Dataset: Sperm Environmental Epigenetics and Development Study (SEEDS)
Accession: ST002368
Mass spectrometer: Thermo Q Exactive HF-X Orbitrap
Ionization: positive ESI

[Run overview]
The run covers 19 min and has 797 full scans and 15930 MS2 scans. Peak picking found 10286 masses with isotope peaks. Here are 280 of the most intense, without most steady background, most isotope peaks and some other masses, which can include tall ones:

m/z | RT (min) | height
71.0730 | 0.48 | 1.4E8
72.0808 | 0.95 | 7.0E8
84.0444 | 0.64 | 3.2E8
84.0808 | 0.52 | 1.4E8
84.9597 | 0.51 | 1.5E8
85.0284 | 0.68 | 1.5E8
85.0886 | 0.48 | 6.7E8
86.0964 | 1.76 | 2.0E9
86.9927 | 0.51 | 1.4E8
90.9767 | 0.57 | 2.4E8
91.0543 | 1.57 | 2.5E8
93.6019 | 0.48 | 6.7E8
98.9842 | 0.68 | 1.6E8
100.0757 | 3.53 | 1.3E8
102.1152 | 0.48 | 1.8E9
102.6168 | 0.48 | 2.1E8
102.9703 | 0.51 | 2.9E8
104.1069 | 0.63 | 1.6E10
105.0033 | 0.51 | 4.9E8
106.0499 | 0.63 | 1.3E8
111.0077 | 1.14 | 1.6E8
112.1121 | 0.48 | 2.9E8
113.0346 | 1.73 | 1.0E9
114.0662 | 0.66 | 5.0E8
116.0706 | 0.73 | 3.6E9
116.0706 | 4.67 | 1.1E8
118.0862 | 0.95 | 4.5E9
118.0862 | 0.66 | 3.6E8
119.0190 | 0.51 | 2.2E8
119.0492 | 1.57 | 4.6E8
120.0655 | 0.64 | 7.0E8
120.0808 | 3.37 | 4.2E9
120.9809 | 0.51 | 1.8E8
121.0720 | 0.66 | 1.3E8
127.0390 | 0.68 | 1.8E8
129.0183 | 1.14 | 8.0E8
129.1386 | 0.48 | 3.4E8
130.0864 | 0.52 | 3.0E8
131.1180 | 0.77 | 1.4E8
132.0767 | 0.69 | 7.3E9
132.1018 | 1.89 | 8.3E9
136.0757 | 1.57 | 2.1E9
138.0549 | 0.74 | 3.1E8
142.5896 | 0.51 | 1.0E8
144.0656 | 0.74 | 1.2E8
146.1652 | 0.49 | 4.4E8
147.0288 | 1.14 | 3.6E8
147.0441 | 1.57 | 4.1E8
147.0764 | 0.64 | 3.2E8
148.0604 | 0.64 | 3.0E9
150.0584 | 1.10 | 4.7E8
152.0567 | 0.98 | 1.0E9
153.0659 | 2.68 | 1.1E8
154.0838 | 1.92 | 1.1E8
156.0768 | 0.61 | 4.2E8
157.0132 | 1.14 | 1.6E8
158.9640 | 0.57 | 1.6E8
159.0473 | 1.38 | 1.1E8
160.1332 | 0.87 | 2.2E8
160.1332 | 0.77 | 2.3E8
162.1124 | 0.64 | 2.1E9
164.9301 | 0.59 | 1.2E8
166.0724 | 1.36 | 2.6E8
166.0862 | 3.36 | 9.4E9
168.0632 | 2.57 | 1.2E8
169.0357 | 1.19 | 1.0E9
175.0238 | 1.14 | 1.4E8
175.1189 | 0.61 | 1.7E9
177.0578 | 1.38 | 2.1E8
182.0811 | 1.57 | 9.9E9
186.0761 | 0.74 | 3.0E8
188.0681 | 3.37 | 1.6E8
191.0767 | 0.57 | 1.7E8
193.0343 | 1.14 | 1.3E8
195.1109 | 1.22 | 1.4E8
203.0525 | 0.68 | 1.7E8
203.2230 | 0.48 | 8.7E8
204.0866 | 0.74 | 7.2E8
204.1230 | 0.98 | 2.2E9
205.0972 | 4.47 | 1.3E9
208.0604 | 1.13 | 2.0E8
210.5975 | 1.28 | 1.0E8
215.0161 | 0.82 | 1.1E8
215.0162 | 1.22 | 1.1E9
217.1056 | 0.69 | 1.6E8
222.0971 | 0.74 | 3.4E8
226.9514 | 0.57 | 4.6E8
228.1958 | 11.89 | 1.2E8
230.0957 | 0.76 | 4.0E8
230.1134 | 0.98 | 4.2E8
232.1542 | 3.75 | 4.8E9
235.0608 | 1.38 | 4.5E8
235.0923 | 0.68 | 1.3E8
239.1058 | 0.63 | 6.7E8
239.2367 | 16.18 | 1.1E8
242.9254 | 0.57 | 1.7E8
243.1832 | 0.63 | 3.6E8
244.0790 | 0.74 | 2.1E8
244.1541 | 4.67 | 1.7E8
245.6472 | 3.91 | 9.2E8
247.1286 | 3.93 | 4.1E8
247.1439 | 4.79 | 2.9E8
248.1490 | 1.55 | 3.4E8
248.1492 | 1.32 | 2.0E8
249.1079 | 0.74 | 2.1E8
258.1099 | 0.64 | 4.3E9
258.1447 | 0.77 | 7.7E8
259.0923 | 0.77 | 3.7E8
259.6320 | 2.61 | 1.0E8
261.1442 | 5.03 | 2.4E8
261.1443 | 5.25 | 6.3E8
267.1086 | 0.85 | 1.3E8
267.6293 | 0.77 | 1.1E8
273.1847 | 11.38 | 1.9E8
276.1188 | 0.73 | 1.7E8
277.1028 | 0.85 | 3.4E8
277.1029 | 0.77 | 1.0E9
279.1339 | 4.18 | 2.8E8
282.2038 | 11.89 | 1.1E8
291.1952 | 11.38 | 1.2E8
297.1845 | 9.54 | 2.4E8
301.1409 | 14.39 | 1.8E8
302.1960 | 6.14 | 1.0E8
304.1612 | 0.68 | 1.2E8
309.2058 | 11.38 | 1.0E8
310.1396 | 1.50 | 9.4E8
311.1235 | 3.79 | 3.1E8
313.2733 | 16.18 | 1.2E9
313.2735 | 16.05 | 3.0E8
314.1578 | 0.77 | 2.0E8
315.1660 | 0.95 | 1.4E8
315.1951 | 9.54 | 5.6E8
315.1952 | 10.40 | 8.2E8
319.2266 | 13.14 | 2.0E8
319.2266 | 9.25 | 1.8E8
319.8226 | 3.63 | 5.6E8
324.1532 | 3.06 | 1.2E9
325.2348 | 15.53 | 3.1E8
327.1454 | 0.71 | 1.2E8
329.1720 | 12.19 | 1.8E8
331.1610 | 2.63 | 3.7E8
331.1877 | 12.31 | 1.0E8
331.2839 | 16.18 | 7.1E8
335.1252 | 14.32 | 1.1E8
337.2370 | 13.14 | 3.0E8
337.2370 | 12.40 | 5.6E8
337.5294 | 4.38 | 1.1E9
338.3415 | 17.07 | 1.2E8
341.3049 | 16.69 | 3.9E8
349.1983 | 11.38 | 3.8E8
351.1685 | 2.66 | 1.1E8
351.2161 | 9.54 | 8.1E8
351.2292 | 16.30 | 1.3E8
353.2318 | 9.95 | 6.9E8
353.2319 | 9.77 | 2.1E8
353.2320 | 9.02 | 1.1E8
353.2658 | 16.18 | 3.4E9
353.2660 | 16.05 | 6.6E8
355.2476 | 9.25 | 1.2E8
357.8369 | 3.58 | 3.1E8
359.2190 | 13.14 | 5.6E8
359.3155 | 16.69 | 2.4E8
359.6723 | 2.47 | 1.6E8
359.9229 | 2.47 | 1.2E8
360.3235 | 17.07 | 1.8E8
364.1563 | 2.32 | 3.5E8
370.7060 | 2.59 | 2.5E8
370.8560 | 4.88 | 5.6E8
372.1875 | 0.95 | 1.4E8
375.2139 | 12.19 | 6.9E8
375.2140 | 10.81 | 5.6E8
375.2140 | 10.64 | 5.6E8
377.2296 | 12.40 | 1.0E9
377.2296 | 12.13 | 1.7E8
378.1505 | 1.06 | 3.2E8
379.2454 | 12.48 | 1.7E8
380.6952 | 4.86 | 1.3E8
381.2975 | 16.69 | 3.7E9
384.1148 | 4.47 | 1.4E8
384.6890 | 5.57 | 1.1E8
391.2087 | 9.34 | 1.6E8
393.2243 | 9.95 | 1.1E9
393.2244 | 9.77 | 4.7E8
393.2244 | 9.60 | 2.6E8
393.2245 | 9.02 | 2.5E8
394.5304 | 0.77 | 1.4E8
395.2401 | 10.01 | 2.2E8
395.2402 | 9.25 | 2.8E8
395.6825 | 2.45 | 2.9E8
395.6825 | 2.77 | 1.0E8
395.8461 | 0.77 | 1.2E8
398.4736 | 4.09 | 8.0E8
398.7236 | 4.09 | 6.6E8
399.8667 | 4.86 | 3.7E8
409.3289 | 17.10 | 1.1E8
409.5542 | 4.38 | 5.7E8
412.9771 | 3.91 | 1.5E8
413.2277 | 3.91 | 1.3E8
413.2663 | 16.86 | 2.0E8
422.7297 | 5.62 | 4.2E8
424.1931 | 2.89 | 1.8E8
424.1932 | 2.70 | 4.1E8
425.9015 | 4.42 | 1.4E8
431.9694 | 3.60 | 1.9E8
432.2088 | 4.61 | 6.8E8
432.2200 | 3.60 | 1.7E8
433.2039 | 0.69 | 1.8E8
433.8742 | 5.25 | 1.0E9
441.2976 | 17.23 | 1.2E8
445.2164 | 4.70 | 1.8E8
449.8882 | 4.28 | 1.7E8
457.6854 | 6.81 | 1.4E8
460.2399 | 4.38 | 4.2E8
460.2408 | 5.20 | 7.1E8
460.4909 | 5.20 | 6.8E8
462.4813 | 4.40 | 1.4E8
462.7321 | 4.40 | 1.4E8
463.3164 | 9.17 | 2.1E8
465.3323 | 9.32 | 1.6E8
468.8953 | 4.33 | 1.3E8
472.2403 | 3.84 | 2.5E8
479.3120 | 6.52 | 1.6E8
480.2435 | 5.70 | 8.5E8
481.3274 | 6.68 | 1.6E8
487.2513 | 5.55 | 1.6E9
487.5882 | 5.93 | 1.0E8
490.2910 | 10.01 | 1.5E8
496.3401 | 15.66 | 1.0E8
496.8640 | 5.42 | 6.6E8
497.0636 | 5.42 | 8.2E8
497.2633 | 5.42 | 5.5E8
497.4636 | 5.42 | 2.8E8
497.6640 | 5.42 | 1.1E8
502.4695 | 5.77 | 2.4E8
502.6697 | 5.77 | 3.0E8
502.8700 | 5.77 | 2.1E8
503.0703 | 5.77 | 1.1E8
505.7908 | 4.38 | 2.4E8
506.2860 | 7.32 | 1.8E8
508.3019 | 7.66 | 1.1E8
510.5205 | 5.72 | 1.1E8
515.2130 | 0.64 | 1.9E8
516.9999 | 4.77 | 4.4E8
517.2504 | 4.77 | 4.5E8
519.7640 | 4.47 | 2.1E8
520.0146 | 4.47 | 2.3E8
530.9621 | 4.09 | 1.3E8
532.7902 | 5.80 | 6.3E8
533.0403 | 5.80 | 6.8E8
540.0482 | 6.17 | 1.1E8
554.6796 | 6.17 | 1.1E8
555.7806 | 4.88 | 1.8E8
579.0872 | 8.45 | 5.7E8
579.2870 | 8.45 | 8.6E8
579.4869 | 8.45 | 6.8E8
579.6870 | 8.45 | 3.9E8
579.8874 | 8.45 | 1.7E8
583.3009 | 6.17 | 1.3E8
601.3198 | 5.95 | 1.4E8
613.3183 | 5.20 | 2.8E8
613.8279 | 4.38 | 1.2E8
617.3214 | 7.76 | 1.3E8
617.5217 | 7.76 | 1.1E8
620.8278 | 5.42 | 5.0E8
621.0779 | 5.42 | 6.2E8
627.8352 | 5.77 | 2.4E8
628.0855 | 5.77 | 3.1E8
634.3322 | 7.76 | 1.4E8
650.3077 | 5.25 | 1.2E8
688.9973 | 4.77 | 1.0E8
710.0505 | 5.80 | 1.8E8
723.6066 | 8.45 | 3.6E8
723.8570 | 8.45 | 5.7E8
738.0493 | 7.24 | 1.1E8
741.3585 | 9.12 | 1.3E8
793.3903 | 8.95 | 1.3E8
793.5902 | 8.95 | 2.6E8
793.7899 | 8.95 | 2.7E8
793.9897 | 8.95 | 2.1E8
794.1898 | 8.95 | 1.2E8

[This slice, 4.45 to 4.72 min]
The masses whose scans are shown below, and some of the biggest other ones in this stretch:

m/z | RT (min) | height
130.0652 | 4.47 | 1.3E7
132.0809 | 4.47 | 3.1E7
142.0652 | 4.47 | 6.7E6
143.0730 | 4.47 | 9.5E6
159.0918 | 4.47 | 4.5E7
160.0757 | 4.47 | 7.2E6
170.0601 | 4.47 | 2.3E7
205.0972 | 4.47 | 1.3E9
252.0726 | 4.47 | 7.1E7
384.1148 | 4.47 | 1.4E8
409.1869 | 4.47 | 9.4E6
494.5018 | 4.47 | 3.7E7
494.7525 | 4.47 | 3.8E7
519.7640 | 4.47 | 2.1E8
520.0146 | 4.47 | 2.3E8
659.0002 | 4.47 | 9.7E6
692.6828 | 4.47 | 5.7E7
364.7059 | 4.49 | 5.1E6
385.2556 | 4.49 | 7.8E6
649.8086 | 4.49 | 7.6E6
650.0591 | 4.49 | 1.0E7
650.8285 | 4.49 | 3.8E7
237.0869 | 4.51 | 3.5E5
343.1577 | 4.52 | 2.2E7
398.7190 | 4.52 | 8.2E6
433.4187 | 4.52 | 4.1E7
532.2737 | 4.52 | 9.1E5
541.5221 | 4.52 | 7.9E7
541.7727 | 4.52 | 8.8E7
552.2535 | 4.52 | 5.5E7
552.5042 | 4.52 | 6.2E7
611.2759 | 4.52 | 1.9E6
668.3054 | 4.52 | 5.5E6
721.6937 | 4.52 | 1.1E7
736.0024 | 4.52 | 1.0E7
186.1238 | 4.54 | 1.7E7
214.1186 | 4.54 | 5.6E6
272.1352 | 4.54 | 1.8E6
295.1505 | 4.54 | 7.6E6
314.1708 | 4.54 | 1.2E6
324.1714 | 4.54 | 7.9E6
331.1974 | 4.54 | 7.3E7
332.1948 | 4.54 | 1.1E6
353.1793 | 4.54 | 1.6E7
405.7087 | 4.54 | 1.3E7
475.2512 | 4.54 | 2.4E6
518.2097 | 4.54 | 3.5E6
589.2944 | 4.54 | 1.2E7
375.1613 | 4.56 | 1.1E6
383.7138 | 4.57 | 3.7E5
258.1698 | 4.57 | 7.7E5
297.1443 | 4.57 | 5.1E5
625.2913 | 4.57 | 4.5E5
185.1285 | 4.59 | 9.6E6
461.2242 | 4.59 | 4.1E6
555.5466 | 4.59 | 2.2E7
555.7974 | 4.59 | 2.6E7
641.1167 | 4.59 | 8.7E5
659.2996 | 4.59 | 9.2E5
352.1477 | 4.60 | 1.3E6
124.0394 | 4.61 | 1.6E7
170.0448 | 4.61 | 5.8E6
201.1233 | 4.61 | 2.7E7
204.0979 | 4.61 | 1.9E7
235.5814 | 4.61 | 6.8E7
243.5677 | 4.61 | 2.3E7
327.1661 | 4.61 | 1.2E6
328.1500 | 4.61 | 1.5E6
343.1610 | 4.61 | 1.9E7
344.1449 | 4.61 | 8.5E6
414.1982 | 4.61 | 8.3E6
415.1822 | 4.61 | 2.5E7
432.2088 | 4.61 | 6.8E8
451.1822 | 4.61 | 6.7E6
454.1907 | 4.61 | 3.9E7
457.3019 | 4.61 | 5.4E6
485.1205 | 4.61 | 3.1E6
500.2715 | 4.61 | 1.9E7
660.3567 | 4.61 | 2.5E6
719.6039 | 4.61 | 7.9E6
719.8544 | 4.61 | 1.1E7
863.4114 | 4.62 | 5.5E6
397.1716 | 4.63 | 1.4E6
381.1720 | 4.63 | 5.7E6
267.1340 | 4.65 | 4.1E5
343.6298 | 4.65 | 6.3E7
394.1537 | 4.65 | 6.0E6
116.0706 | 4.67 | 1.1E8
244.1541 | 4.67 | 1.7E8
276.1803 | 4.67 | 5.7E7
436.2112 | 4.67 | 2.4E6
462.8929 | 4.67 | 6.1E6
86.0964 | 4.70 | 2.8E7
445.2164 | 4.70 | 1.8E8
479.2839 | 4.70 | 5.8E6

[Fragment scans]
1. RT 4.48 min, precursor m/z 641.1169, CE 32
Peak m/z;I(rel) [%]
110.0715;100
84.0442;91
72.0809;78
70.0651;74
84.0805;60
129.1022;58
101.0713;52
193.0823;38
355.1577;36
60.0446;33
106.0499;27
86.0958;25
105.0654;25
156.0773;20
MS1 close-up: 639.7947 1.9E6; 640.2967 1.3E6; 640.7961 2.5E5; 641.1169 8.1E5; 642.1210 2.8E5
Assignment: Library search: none. No confident formula. Low-mass fragments fit 129.1022 C6H13N2O+, 110.0715 C5H8N3+, 106.0499 C3H8NO3+, 105.0654 C3H9N2O2+, 101.0713 C4H9N2O+, 84.0805 C5H10N+, 84.0442 C4H6NO+, 72.0809 C4H10N+, 70.0651 C4H8N+, 60.0446 C2H6NO+.

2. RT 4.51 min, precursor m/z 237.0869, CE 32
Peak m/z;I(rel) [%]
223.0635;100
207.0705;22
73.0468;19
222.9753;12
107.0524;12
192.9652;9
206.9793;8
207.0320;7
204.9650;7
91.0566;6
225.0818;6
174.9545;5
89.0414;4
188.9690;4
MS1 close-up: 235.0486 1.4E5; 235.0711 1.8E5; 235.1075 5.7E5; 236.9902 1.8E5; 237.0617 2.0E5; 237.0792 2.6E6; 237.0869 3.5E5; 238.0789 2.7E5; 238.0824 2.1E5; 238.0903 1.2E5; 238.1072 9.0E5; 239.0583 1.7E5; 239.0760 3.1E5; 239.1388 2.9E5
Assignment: Reads as siloxane background ion. Estimated probability 0.95. The spectrum may be mixed.

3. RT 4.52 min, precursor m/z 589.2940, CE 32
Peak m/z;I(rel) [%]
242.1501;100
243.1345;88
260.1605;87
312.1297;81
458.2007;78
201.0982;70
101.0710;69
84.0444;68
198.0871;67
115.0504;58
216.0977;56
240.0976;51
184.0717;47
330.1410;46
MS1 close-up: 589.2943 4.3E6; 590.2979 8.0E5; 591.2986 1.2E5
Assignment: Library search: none. Candidate ion formulas, none certain: C23H41N8O10+, score 0.23. Low-mass fragments fit 115.0504 C4H7N2O2+, 101.0710 C4H9N2O+, 84.0444 C4H6NO+.

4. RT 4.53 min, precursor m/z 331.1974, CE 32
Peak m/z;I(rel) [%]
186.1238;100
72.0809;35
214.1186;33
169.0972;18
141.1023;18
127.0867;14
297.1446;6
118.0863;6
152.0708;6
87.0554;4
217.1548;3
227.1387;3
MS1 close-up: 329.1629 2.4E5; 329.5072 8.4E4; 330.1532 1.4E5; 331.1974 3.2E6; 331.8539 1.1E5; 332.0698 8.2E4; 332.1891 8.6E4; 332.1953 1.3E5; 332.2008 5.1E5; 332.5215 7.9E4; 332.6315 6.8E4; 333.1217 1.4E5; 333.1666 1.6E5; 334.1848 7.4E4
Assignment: [M+H]+ of C14H26N4O5; a weak lead is Asn-Val-Val, CC(C)C(NC(=O)C(NC(=O)C(N)CC(N)=O)C(C)C)C(=O)O or something close to it. This scan alone may not settle the call. Estimated probability 0.58.
Fragment ions: 72.0809 C4H10N+; 118.0863 C5H12NO2+; 127.0867 C6H11N2O+; 141.1023 C7H13N2O+; 152.0708 C8H10NO2+; 169.0972 C8H13N2O2+; 186.1238 C8H16N3O2+; 214.1186 C9H16N3O3+

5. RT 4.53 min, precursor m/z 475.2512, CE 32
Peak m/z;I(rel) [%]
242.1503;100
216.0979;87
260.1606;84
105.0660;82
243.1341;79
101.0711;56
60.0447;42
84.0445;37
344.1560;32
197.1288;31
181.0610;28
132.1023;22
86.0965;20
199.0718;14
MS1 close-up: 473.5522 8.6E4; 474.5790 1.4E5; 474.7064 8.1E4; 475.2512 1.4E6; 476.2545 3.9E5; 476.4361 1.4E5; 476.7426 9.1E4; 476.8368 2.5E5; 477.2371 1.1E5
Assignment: Ion C19H35N6O8+, likely [M+H]+ of C19H34N6O8; structure open. Estimated probability 1.00. Likely class: Polypeptides.
Chance of each structure for C19H34N6O8 [M+H]+: CC(C)CC(NC(=O)C(CCC(N)=O)NC(=O)C(CCC(N)=O)NC(=O)C(N)CO)C(=O)O (in silico) 0.13; none of these 0.87
Fragment ions: 60.0447 C2H6NO+; 84.0445 C4H6NO+; 86.0965 C5H12N+; 101.0711 C4H9N2O+; 105.0660 C3H9N2O2+; 132.1023 C6H14NO2+; 181.0610 C8H9N2O3+; 197.1288 C10H17N2O2+; 199.0718 C8H11N2O4+; 216.0979 C8H14N3O4+; 242.1503 C11H20N3O3+; 243.1341 C11H19N2O4+; 260.1606 C11H22N3O4+; 344.1560 C13H22N5O6+

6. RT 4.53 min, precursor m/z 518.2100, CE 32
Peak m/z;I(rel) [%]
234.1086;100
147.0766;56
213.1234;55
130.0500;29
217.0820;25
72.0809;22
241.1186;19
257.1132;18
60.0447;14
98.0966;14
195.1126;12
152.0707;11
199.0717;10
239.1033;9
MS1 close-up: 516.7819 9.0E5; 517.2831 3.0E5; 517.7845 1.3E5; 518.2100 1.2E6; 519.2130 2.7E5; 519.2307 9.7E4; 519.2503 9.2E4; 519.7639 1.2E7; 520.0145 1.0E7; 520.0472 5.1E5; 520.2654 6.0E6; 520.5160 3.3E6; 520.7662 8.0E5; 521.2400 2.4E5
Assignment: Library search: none. Candidate ion formulas, none certain: C20H32N5O11+, score 0.28. Low-mass fragments fit 152.0707 C8H10NO2+, 147.0766 C5H11N2O3+, 130.0500 C5H8NO3+, 98.0966 C6H12N+, 72.0809 C4H10N+, 60.0447 C2H6NO+.

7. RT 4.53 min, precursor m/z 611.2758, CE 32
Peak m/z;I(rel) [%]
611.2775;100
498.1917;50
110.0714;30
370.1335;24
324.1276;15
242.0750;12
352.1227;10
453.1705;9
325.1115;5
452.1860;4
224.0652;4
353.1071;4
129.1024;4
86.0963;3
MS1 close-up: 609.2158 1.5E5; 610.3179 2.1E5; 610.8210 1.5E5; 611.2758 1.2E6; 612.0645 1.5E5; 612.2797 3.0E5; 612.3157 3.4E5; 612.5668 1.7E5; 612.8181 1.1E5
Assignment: Ion C23H40N8NaO10+, likely [M+Na]+ of C23H40N8O10; structure open. Estimated probability 0.94.
Fragment ions: 86.0963 C5H12N+; 110.0714 C5H8N3+; 129.1024 C6H13N2O+; 242.0750 C7H13N3NaO5+; 353.1071 C12H18N4NaO7+; 370.1335 C12H21N5NaO7+; 452.1860 C16H27N7NaO7+; 498.1917 C17H29N7NaO9+; 611.2775 precursor

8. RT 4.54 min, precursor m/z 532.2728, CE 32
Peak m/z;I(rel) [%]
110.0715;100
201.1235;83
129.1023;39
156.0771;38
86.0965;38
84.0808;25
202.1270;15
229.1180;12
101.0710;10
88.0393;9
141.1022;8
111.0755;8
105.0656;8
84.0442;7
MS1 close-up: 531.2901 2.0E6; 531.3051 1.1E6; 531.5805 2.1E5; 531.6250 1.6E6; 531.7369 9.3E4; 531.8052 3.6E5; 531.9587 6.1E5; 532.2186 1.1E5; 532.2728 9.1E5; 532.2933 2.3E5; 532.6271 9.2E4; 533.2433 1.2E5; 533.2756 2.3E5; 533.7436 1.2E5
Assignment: Ion C21H38N7O9+, likely [M+H]+ of C21H37N7O9; structure open. Estimated probability 0.80. The spectrum may be mixed.
Fragment ions: 84.0442 C4H6NO+; 84.0808 C5H10N+; 86.0965 C5H12N+; 88.0393 C3H6NO2+; 101.0710 C4H9N2O+; 105.0656 C3H9N2O2+; 110.0715 C5H8N3+; 129.1023 C6H13N2O+; 141.1022 C7H13N2O+; 156.0771 C6H10N3O2+; 201.1235 C9H17N2O3+; 229.1180 C10H17N2O4+

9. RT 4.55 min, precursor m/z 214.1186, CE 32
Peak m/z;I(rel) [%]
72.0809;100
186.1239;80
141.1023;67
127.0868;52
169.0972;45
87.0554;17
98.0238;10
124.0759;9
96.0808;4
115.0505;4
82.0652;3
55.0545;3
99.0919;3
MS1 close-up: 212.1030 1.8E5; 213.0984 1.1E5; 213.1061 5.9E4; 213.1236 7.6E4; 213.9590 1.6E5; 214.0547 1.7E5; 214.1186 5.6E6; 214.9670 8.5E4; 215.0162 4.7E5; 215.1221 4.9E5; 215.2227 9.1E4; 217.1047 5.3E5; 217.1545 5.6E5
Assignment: Elutes with scan 4, whose fragments include this mass, so it may be a piece formed before the scan. Without that clue: Composition C9H16N3O3+; not identified further. Estimated probability 0.97. Likely class: Carboxylic acids and derivatives.
Fragment ions: 72.0809 C4H10N+; 87.0554 C3H7N2O+; 96.0808 C6H10N+; 98.0238 C4H4NO2+; 124.0759 C7H10NO+ loss of C2H6N2O2; 127.0868 C6H11N2O+ loss of C3H5NO2; 141.1023 C7H13N2O+ loss of C2H3NO2; 169.0972 C8H13N2O2+ loss of CH3NO; 186.1239 C8H16N3O2+ loss of CO

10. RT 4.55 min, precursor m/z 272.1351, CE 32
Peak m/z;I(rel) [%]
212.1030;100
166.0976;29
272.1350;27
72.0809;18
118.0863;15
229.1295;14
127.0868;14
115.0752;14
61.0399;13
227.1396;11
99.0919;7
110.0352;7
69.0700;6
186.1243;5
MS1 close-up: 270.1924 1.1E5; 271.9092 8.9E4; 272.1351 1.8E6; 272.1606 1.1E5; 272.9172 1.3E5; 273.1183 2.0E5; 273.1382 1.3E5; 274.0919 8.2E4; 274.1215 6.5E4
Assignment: Ion C10H18N5O4+, likely [M+H]+ of C10H17N5O4; structure open. Estimated probability 0.83.
Fragment ions: 69.0700 C5H9+; 72.0809 C4H10N+; 99.0919 C5H11N2+; 110.0352 C4H4N3O+; 115.0752 C6H11O2+; 118.0863 C5H12NO2+; 127.0868 C6H11N2O+; 166.0976 C8H12N3O+; 186.1243 C8H16N3O2+ loss of C2H2N2O2; 212.1030 C9H14N3O3+ loss of CH4N2O; 229.1295 C9H17N4O3+ loss of HNCO; 272.1350 precursor

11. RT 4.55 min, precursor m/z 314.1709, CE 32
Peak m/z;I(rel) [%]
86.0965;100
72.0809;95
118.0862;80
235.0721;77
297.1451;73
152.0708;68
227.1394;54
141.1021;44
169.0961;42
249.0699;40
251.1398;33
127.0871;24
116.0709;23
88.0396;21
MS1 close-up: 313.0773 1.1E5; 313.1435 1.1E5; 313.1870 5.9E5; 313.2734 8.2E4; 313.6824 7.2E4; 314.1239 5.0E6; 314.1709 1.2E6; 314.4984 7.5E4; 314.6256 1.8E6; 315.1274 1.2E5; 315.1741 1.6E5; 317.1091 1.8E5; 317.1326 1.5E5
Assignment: Composition C14H24N3O5+; not identified further. Estimated probability 0.95.
Fragment ions: 72.0809 C4H10N+; 86.0965 C5H12N+; 88.0396 C3H6NO2+; 116.0709 C5H10NO2+; 118.0862 C5H12NO2+; 127.0871 C6H11N2O+; 141.1021 C7H13N2O+; 152.0708 C8H10NO2+; 227.1394 C11H19N2O3+ loss of C3H5NO2; 251.1398 C13H19N2O3+ loss of CH5NO2; 297.1451 C14H21N2O5+ loss of NH3

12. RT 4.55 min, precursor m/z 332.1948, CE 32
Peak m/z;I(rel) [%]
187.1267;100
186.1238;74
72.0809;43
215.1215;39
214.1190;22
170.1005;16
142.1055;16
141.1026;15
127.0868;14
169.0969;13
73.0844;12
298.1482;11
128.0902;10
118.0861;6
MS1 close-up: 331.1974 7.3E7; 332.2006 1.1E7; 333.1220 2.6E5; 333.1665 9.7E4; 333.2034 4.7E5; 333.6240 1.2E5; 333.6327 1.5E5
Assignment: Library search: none. No confident formula. Low-mass fragments fit 169.0969 C8H13N2O2+, 141.1026 C7H13N2O+, 127.0868 C6H11N2O+, 118.0861 C5H12NO2+, 72.0809 C4H10N+. The spectrum may be mixed.

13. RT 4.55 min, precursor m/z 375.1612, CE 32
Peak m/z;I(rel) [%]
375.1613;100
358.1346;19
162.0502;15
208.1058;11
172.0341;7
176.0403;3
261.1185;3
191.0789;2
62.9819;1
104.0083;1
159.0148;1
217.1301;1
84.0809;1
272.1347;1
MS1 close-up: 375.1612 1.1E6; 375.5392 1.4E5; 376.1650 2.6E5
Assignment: Appears at about the same time as scan 4, and together they fit one molecule, C14H26N4O5, as [M+H]+ there and [M+2Na-H]+ here. Without that clue: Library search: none. No confident formula. Mass differences fit NH3 to 358.1346. Low-mass fragments fit 84.0809 C5H10N+.

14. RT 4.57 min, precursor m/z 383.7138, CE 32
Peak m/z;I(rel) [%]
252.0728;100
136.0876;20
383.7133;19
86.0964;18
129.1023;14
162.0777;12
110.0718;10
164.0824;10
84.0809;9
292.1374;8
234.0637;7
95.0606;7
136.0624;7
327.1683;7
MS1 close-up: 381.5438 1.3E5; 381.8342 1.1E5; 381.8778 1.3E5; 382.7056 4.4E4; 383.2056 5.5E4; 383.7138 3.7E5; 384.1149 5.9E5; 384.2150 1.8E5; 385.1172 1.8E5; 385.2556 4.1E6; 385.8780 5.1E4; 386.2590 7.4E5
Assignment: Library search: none. No confident formula. Low-mass fragments fit 162.0777 C7H8N5+, 129.1023 C6H13N2O+, 95.0606 C5H7N2+, 86.0964 C5H12N+, 84.0809 C5H10N+. The spectrum may be mixed.

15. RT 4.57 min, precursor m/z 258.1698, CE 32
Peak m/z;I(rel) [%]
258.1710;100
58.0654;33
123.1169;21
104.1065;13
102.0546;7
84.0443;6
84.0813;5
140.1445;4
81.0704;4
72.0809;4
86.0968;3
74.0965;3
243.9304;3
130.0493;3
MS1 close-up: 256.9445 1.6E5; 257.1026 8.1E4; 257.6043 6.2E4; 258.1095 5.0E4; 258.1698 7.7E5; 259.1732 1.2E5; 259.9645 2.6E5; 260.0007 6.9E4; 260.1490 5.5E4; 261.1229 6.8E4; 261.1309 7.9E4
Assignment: Composition C13H24NO4+; not identified further. Estimated probability 0.97.
Fragment ions: 58.0654 C3H8N+; 72.0809 C4H10N+; 74.0965 C4H12N+; 81.0704 C6H9+; 84.0443 C4H6NO+; 84.0813 C5H10N+; 86.0968 C5H12N+; 102.0546 C4H8NO2+; 104.1065 C5H14NO+; 123.1169 C9H15+; 130.0493 C5H8NO3+; 140.1445 C9H18N+; 258.1710 precursor

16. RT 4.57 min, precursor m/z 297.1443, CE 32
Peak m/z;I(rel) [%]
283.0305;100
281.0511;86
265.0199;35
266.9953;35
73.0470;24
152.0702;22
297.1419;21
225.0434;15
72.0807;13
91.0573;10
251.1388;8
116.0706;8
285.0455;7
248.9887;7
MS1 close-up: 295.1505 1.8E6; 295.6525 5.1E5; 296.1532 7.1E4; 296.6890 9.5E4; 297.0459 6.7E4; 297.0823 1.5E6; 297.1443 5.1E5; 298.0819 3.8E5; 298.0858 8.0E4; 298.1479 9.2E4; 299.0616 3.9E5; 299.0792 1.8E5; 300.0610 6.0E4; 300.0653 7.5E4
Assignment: Best ion formula, uncertain: C14H21N2O5+. Another ion of the same compound would help confirm this. Some main peaks are unassigned, so the spectrum may be mixed. The spectrum may be mixed.

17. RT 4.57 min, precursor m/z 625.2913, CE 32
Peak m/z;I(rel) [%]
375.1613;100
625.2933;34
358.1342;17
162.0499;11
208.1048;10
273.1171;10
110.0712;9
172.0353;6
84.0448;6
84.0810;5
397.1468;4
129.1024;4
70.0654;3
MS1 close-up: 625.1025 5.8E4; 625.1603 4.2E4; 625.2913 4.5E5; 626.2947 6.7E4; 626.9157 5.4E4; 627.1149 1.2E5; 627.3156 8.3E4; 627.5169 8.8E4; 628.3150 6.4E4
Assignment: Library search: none. No confident formula. Low-mass fragments fit 110.0712 C5H8N3+, 84.0448 C4H6NO+.

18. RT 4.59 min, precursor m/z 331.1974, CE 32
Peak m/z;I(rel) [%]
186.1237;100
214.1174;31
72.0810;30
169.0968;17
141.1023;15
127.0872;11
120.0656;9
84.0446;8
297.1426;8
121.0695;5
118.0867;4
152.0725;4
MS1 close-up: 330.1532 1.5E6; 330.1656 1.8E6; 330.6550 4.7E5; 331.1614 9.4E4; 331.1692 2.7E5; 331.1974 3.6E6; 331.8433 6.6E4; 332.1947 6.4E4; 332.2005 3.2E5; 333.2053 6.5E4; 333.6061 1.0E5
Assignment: [M+H]+ of C14H26N4O5; a weak lead is Asn-Val-Val, CC(C)C(NC(=O)C(NC(=O)C(N)CC(N)=O)C(C)C)C(=O)O or something close to it. Estimated probability 0.52. Likely class: Polypeptides.
Fragment ions: 72.0810 C4H10N+; 84.0446 C4H6NO+; 118.0867 C5H12NO2+; 120.0656 C4H10NO3+; 127.0872 C6H11N2O+; 141.1023 C7H13N2O+; 169.0968 C8H13N2O2+; 186.1237 C8H16N3O2+

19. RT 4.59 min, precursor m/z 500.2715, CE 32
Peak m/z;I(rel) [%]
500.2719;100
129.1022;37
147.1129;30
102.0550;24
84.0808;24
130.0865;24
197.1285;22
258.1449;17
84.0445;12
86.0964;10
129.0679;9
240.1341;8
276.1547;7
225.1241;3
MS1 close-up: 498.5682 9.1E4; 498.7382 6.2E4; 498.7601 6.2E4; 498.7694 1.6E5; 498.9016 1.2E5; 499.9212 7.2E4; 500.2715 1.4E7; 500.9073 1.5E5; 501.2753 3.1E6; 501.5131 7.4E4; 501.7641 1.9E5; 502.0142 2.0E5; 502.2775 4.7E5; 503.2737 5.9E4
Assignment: Ion C22H38N5O8+, likely [M+H]+ of C22H37N5O8; structure open. Estimated probability 0.98. Likely class: Polypeptides.
Fragment ions: 84.0445 C4H6NO+; 84.0808 C5H10N+; 86.0964 C5H12N+; 102.0550 C4H8NO2+; 129.1022 C6H13N2O+; 130.0865 C6H12NO2+; 147.1129 C6H15N2O2+; 197.1285 C10H17N2O2+; 225.1241 C11H17N2O3+; 240.1341 C11H18N3O3+; 258.1449 C11H20N3O4+; 276.1547 C11H22N3O5+; 500.2719 precursor

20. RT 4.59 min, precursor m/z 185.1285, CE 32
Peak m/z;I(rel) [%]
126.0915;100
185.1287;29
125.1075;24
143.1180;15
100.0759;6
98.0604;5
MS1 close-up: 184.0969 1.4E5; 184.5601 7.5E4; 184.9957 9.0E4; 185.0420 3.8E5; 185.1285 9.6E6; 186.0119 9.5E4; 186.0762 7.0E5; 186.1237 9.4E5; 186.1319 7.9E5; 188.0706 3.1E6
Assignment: Composition C9H17N2O2+; not identified further. Estimated probability 1.00. Likely class: Pyrrolidines.
Fragment ions: 98.0604 C5H8NO+ loss of C4H9NO; 100.0759 C5H10NO+ loss of C4H7NO; 125.1075 C7H13N2+ loss of C2H4O2; 126.0915 C7H12NO+ loss of C2H5NO; 143.1180 C7H15N2O+ loss of C2H2O; 185.1287 precursor

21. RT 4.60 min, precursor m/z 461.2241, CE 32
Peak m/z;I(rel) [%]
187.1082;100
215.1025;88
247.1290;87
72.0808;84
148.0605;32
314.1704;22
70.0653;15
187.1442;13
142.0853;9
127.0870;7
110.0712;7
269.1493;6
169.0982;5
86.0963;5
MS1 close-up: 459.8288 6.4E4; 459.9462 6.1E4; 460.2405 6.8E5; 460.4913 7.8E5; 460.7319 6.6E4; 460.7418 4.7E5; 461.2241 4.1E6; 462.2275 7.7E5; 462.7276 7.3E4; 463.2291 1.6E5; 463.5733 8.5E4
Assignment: Ion C19H33N4O9+, likely [M+H]+ of C19H32N4O9; structure open. Estimated probability 1.00.
Fragment ions: 70.0653 C4H8N+; 72.0808 C4H10N+; 86.0963 C5H12N+; 110.0712 C5H8N3+; 127.0870 C6H11N2O+; 148.0605 C5H10NO4+; 169.0982 C8H13N2O2+; 187.1082 C8H15N2O3+; 187.1442 C9H19N2O2+; 215.1025 C9H15N2O4+; 247.1290 C10H19N2O5+; 269.1493 C13H21N2O4+; 314.1704 C14H24N3O5+

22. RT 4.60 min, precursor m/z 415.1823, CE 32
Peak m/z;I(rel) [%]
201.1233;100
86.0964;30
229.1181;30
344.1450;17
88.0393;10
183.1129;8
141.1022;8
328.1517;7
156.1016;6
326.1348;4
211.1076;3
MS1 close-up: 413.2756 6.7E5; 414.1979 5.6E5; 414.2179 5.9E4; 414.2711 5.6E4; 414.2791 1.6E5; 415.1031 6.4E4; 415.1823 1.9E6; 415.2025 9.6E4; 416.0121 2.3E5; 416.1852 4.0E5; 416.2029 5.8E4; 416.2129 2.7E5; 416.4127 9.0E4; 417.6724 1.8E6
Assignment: Best ion formula, uncertain: C17H27N4O8+. Estimated probability 0.60.
Chance of each structure: CC(C)CC1NC(=O)C(CC(=O)O)NC(=O)C(C)NC(=O)C(CC(=O)O)NC1=O as [M+H]+ (in silico) 0.05; CC(C)CC(NC(=O)C(N)CC(=O)O)C(=O)NC(CC(=O)O)C(=O)NC(C)C(=O)O as [M+H-H2O]+ (in silico) 0.03; CC(C)CC1NC(=O)C(CC(=O)O)NC(=O)C(CC(=O)O)NC(=O)C(C)NC1=O as [M+H]+ (in silico) 0.03; none of these 0.89
Fragment ions: 86.0964 C5H12N+; 88.0393 C3H6NO2+; 141.1022 C7H13N2O+; 156.1016 C8H14NO2+; 183.1129 C9H15N2O2+; 201.1233 C9H17N2O3+; 229.1181 C10H17N2O4+; 344.1450 C14H22N3O7+ loss of C3H5NO

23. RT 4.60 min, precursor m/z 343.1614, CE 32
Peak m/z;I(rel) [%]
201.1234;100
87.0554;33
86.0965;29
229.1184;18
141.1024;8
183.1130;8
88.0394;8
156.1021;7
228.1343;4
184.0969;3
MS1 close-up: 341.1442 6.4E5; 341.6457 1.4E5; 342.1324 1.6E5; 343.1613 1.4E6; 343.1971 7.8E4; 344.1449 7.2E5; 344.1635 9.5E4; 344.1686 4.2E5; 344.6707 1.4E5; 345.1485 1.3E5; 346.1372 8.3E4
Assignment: Best ion formula, uncertain: C14H23N4O6+. Estimated probability 0.81.
Fragment ions: 86.0965 C5H12N+; 87.0554 C3H7N2O+; 88.0394 C3H6NO2+; 141.1024 C7H13N2O+; 156.1021 C8H14NO2+; 183.1130 C9H15N2O2+; 201.1234 C9H17N2O3+; 229.1184 C10H17N2O4+

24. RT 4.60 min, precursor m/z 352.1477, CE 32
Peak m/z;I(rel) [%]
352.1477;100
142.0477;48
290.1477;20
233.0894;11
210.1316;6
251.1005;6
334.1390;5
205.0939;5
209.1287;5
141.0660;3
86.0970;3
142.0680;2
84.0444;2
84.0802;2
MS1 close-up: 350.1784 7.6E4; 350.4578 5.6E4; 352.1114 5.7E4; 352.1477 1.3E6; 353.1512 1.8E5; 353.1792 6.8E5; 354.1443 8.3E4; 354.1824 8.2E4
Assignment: Ion C14H23N3NaO6+, likely [M+Na]+ of C14H23N3O6; structure open. Estimated probability 0.93.
Fragment ions: 86.0970 C5H12N+; 141.0660 C6H9N2O2+; 142.0477 C4H9NNaO3+; 205.0939 C9H14N2NaO2+; 209.1287 C11H17N2O2+; 233.0894 C10H14N2NaO3+; 251.1005 C10H16N2NaO4+; 290.1477 C13H21N3NaO3+ loss of CH2O3; 352.1477 precursor

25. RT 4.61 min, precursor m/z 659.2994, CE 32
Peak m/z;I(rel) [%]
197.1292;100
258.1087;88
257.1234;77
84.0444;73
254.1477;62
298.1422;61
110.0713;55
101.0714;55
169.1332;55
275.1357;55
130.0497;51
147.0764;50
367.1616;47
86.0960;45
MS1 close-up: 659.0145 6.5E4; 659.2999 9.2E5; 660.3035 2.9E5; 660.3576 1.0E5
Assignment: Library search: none. No confident formula. Low-mass fragments fit 147.0764 C5H11N2O3+, 130.0497 C5H8NO3+, 110.0713 C5H8N3+, 101.0714 C4H9N2O+, 86.0960 C5H12N+, 84.0444 C4H6NO+.

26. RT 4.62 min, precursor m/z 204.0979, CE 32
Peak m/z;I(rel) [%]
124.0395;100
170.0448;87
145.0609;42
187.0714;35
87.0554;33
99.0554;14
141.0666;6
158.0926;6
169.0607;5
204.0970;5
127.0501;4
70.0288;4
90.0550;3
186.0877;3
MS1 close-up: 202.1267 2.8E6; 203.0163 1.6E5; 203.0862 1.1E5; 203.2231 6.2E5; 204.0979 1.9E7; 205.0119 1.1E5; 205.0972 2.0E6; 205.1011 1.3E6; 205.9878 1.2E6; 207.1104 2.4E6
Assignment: [M+H]+ of C7H13N3O4; a weak lead is Asn-Ala, CC(NC(=O)C(N)CC(N)=O)C(=O)O or something close to it. Estimated probability 0.67. Likely class: Carboxylic acids and derivatives.
Fragment ions: 87.0554 C3H7N2O+; 99.0554 C4H7N2O+; 124.0395 C6H6NO2+; 127.0501 C5H7N2O2+ loss of C2H7NO2; 141.0666 C6H9N2O2+ loss of CH5NO2; 145.0609 C5H9N2O3+ loss of C2H5NO; 158.0926 C6H12N3O2+ loss of CH2O2; 169.0607 C7H9N2O3+ loss of H2O + NH3; 187.0714 C7H11N2O4+ loss of NH3; 204.0970 precursor

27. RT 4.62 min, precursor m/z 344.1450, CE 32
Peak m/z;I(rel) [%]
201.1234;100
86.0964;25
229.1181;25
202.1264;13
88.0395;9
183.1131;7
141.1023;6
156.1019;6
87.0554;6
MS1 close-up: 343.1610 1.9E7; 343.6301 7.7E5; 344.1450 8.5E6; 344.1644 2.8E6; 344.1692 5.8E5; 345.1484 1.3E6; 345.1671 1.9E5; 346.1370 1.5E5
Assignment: Appears at about the same time as scan 22, whose fragments include this mass, so it may be a piece formed before the scan. From this scan alone: Best ion formula, uncertain: C14H22N3O7+. Estimated probability 0.81.
Fragment ions: 86.0964 C5H12N+; 87.0554 C3H7N2O+; 88.0395 C3H6NO2+; 141.1023 C7H13N2O+; 156.1019 C8H14NO2+; 183.1131 C9H15N2O2+; 201.1234 C9H17N2O3+; 229.1181 C10H17N2O4+

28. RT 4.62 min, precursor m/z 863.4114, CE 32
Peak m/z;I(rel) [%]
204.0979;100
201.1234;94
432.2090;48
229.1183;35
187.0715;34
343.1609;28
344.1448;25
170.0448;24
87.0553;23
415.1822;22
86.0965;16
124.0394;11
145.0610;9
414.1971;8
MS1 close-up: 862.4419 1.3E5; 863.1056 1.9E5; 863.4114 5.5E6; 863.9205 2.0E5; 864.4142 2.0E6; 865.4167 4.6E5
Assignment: Best ion formula, uncertain: C34H59N10O16+. Estimated probability 0.87.
Chance of each structure for C17H29N5O8 [2M+H]+: CC(C)CC(NC(=O)C(N)CC(=O)O)C(=O)NC(CC(N)=O)C(=O)NC(C)C(=O)O (in silico) 0.11; CCC(C)C(NC(=O)C(N)CC(=O)O)C(=O)NC(CC(N)=O)C(=O)NC(C)C(=O)O (in silico) 0.03; none of these 0.86
Fragment ions: 86.0965 C5H12N+; 87.0553 C3H7N2O+; 124.0394 C6H6NO2+; 145.0610 C5H9N2O3+; 170.0448 C7H8NO4+; 187.0715 C7H11N2O4+; 201.1234 C9H17N2O3+; 204.0979 C7H14N3O4+; 229.1183 C10H17N2O4+

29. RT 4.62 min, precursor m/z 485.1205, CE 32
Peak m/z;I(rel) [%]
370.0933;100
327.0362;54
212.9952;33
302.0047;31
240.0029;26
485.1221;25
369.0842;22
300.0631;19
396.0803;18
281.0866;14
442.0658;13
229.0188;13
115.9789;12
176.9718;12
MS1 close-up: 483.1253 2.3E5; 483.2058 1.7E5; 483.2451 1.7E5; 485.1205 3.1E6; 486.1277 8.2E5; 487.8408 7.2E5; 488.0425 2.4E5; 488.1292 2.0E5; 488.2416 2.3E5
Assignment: Probably not a sample metabolite as such: iron adduct ion, FeC13H34N2O11Cl+. Estimated probability 0.61.

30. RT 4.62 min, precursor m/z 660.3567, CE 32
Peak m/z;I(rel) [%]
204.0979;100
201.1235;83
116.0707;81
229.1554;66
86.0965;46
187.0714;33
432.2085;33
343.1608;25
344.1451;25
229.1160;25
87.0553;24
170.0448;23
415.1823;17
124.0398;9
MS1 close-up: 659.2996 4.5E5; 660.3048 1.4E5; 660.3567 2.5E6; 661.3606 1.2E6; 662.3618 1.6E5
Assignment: Best ion formula, uncertain: C28H50N7O11+. The call may need more than this one scan. Estimated probability 0.75.
Fragment ions: 86.0965 C5H12N+; 87.0553 C3H7N2O+; 116.0707 C5H10NO2+; 124.0398 C6H6NO2+; 170.0448 C7H8NO4+; 187.0714 C7H11N2O4+; 201.1235 C9H17N2O3+; 204.0979 C7H14N3O4+; 229.1554 C11H21N2O3+; 344.1451 C14H22N3O7+; 415.1823 C17H27N4O8+; 432.2085 C17H30N5O8+

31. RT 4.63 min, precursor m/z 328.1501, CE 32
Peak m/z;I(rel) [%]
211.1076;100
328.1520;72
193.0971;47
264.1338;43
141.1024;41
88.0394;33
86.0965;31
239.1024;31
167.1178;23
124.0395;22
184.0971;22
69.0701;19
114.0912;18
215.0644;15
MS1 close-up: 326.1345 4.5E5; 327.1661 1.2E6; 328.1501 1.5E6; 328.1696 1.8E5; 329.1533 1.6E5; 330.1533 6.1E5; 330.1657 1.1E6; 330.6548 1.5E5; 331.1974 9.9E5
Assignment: Best ion formula, uncertain: C14H22N3O6+. Estimated probability 0.82.
Fragment ions: 69.0701 C5H9+; 86.0965 C5H12N+; 88.0394 C3H6NO2+; 114.0912 C6H12NO+; 124.0395 C6H6NO2+; 141.1024 C7H13N2O+; 167.1178 C9H15N2O+; 184.0971 C9H14NO3+; 193.0971 C10H13N2O2+; 211.1076 C10H15N2O3+; 239.1024 C11H15N2O4+ loss of C3H7NO2; 264.1338 C13H18N3O3+ loss of CH2O2 + H2O; 328.1520 precursor

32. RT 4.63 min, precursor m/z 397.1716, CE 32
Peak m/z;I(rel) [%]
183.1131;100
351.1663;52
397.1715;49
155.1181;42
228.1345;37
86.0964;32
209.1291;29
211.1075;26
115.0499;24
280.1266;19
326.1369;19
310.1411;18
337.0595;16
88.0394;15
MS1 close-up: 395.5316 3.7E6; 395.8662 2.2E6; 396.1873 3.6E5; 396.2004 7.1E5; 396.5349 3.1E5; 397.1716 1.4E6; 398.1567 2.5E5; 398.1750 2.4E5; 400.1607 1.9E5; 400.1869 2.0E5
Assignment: Best ion formula, uncertain: C17H25N4O7+. Estimated probability 0.76.
Fragment ions: 86.0964 C5H12N+; 88.0394 C3H6NO2+; 115.0499 C4H7N2O2+; 155.1181 C8H15N2O+; 183.1131 C9H15N2O2+; 209.1291 C11H17N2O2+; 211.1075 C10H15N2O3+; 228.1345 C10H18N3O3+; 351.1663 C16H23N4O5+ loss of CH2O2; 397.1715 precursor

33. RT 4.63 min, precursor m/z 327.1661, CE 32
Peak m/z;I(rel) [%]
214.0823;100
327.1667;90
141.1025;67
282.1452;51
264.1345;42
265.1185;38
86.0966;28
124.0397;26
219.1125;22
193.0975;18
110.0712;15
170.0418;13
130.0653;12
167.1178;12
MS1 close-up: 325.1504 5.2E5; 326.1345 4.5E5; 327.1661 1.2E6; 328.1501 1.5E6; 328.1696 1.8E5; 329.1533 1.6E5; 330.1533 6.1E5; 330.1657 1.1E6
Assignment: Composition C14H23N4O5+; not identified further. Estimated probability 0.99.
Fragment ions: 86.0966 C5H12N+; 110.0712 C5H8N3+; 124.0397 C6H6NO2+; 130.0653 C9H8N+; 141.1025 C7H13N2O+; 167.1178 C9H15N2O+; 193.0975 C10H13N2O2+; 214.0823 C8H12N3O4+; 219.1125 C12H15N2O2+; 264.1345 C13H18N3O3+ loss of CH5NO2; 265.1185 C13H17N2O4+ loss of CH6N2O; 282.1452 C13H20N3O4+ loss of CH3NO; 327.1667 precursor

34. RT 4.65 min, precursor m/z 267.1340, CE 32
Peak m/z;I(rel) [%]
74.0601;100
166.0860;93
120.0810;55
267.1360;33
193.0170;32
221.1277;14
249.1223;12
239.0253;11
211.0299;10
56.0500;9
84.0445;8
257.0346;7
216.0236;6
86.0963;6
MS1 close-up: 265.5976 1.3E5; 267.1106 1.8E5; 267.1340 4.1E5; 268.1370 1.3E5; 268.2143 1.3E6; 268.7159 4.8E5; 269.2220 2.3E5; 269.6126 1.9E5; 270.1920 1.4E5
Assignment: Formula C13H18N2O4, ion [M+H]+. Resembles H-Thr-Phe-OH (c1cccc(CC(NC(=O)C(N)C(C)O)C(=O)O)c1) but not peak for peak; possibly an isomer. (Organic acids and derivatives / Carboxylic acids and derivatives).
Fragment ions: 56.0500 C3H6N+; 74.0601 C3H8NO+; 84.0445 C4H6NO+; 86.0963 C5H12N+; 120.0810 C8H10N+; 166.0860 C9H12NO2+; 221.1277 C12H17N2O2+ loss of CH2O2; 267.1360 precursor

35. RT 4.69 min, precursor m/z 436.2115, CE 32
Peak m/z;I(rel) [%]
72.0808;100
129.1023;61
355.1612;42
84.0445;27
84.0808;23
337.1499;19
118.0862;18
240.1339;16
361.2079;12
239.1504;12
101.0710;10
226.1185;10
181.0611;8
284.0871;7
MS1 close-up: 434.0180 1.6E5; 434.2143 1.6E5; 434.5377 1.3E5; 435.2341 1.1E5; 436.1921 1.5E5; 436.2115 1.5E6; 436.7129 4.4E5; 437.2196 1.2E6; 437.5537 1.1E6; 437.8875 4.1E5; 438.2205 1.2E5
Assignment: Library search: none. No confident formula. Low-mass fragments fit 129.1023 C6H13N2O+, 118.0862 C5H12NO2+, 101.0710 C4H9N2O+, 84.0808 C5H10N+, 84.0445 C4H6NO+, 72.0808 C4H10N+.

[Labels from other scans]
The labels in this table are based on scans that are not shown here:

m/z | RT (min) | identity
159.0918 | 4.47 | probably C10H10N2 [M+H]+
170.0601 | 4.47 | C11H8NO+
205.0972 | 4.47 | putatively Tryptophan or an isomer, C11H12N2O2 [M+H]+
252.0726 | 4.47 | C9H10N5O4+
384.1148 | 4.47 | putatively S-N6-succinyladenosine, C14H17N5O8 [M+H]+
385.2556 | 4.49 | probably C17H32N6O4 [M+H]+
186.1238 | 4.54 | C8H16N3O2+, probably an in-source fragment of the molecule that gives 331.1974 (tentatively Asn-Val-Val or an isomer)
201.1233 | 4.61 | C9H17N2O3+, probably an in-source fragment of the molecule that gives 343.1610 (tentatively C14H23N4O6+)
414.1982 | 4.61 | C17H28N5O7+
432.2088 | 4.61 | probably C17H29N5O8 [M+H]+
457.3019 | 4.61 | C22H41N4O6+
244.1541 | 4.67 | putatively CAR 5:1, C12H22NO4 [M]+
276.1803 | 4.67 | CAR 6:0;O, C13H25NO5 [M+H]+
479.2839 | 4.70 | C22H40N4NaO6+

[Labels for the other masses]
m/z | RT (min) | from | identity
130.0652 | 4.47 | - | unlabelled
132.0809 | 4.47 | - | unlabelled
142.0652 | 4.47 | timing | probably [M+H-NH3]+ of the molecule that gives 159.0918 (C10H10N2)
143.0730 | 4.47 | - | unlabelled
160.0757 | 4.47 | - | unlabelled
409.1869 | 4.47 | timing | probably [2M+H]+ of the molecule that gives 205.0972 (putatively Tryptophan or an isomer)
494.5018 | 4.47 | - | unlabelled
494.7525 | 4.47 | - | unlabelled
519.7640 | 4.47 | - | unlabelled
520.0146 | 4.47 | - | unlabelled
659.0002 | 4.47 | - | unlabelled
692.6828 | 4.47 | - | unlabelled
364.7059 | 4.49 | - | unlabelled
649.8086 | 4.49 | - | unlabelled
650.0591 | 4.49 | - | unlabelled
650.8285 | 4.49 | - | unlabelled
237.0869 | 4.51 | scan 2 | probably a siloxane background ion
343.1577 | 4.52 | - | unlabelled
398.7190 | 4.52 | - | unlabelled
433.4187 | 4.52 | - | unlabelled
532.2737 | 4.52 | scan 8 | probably C21H37N7O9 [M+H]+ (the spectrum may be mixed)
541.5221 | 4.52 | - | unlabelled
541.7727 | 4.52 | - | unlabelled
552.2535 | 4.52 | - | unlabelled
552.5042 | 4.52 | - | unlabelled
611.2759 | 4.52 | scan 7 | probably C23H40N8O10 [M+Na]+
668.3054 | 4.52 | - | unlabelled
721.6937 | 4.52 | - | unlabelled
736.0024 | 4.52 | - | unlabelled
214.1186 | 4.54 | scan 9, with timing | C9H16N3O3+, probably an in-source fragment of the molecule that gives 331.1974 (tentatively Asn-Val-Val or an isomer)
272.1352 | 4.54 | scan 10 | probably C10H17N5O4 [M+H]+
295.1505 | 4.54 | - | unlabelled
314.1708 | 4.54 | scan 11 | C14H24N3O5+
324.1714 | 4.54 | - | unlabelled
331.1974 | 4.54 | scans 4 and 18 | tentatively Asn-Val-Val or an isomer, C14H26N4O5 [M+H]+
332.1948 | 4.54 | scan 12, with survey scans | probably an isotope peak of 331.1974
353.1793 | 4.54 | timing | probably [M+Na]+ of the molecule that gives 331.1974 (tentatively Asn-Val-Val or an isomer)
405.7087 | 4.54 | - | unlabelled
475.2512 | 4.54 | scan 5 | probably C19H34N6O8 [M+H]+
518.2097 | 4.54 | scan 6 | unlabelled
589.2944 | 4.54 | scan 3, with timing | probably [M+H]+ of the molecule that gives 611.2759 (C23H40N8O10)
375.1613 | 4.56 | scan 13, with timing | probably [M+2Na-H]+ of the molecule that gives 331.1974 (tentatively Asn-Val-Val or an isomer)
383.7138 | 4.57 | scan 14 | unlabelled
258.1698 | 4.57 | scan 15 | C13H24NO4+
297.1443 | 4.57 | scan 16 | tentatively C14H21N2O5+ (the spectrum may be mixed)
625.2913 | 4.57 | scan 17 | unlabelled
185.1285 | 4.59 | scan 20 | C9H17N2O2+
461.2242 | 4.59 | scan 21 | probably C19H32N4O9 [M+H]+
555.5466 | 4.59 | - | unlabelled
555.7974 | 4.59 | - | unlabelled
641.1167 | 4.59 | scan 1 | unlabelled
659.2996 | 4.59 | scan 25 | unlabelled
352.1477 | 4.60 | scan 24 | probably C14H23N3O6 [M+Na]+
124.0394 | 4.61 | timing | probably an in-source fragment of the molecule that gives 204.0979 (tentatively Asn-Ala or an isomer)
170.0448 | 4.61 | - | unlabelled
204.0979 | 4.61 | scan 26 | tentatively Asn-Ala or an isomer, C7H13N3O4 [M+H]+
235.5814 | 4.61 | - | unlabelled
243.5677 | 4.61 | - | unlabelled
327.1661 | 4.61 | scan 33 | C14H23N4O5+
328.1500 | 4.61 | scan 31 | tentatively C14H22N3O6+
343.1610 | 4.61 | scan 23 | tentatively C14H23N4O6+
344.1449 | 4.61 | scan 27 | tentatively C14H22N3O7+
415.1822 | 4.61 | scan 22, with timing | probably [M+H-NH3]+ of the molecule that gives 432.2088 (C17H29N5O8)
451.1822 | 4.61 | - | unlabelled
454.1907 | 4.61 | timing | probably [M+Na]+ of the molecule that gives 432.2088 (C17H29N5O8)
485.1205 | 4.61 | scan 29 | probably an iron adduct ion
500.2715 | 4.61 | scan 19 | probably C22H37N5O8 [M+H]+
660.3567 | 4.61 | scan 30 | tentatively C28H50N7O11+
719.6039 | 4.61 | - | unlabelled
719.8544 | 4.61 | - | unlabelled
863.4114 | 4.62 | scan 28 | tentatively C34H59N10O16+
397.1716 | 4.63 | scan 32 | tentatively C17H25N4O7+
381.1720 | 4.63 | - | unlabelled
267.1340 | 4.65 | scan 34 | tentatively H-Thr-Phe-OH or an isomer, C13H18N2O4 [M+H]+
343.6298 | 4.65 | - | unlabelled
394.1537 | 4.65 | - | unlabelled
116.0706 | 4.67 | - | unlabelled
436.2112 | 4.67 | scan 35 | unlabelled
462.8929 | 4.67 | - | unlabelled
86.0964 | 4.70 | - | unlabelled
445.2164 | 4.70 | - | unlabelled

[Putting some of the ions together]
- At 4.47 min, 2 masses probably come from one molecule, putatively Tryptophan or an isomer (C11H12N2O2): 205.0972 [M+H]+ and 409.1869 [2M+H]+.
- At 4.47 min, 2 masses probably come from one molecule, C10H10N2: 159.0918 [M+H]+ and 142.0652 [M+H-NH3]+.
- At 4.52 min, 2 masses probably come from one molecule, C23H40N8O10: 611.2759 [M+Na]+ and 589.2944 [M+H]+.
- At 4.54 min, 5 masses probably come from one molecule, tentatively Asn-Val-Val or an isomer (C14H26N4O5): 331.1974 [M+H]+, 353.1793 [M+Na]+, 375.1613 [M+2Na-H]+, 186.1238 fragment and 214.1186 fragment.
- At 4.61 min, 2 masses probably come from one molecule, tentatively Asn-Ala or an isomer (C7H13N3O4): 204.0979 [M+H]+ and 124.0394 fragment.
- At 4.61 min, 3 masses probably come from one molecule, C17H29N5O8: 432.2088 [M+H]+, 454.1907 [M+Na]+ and 415.1822 [M+H-NH3]+.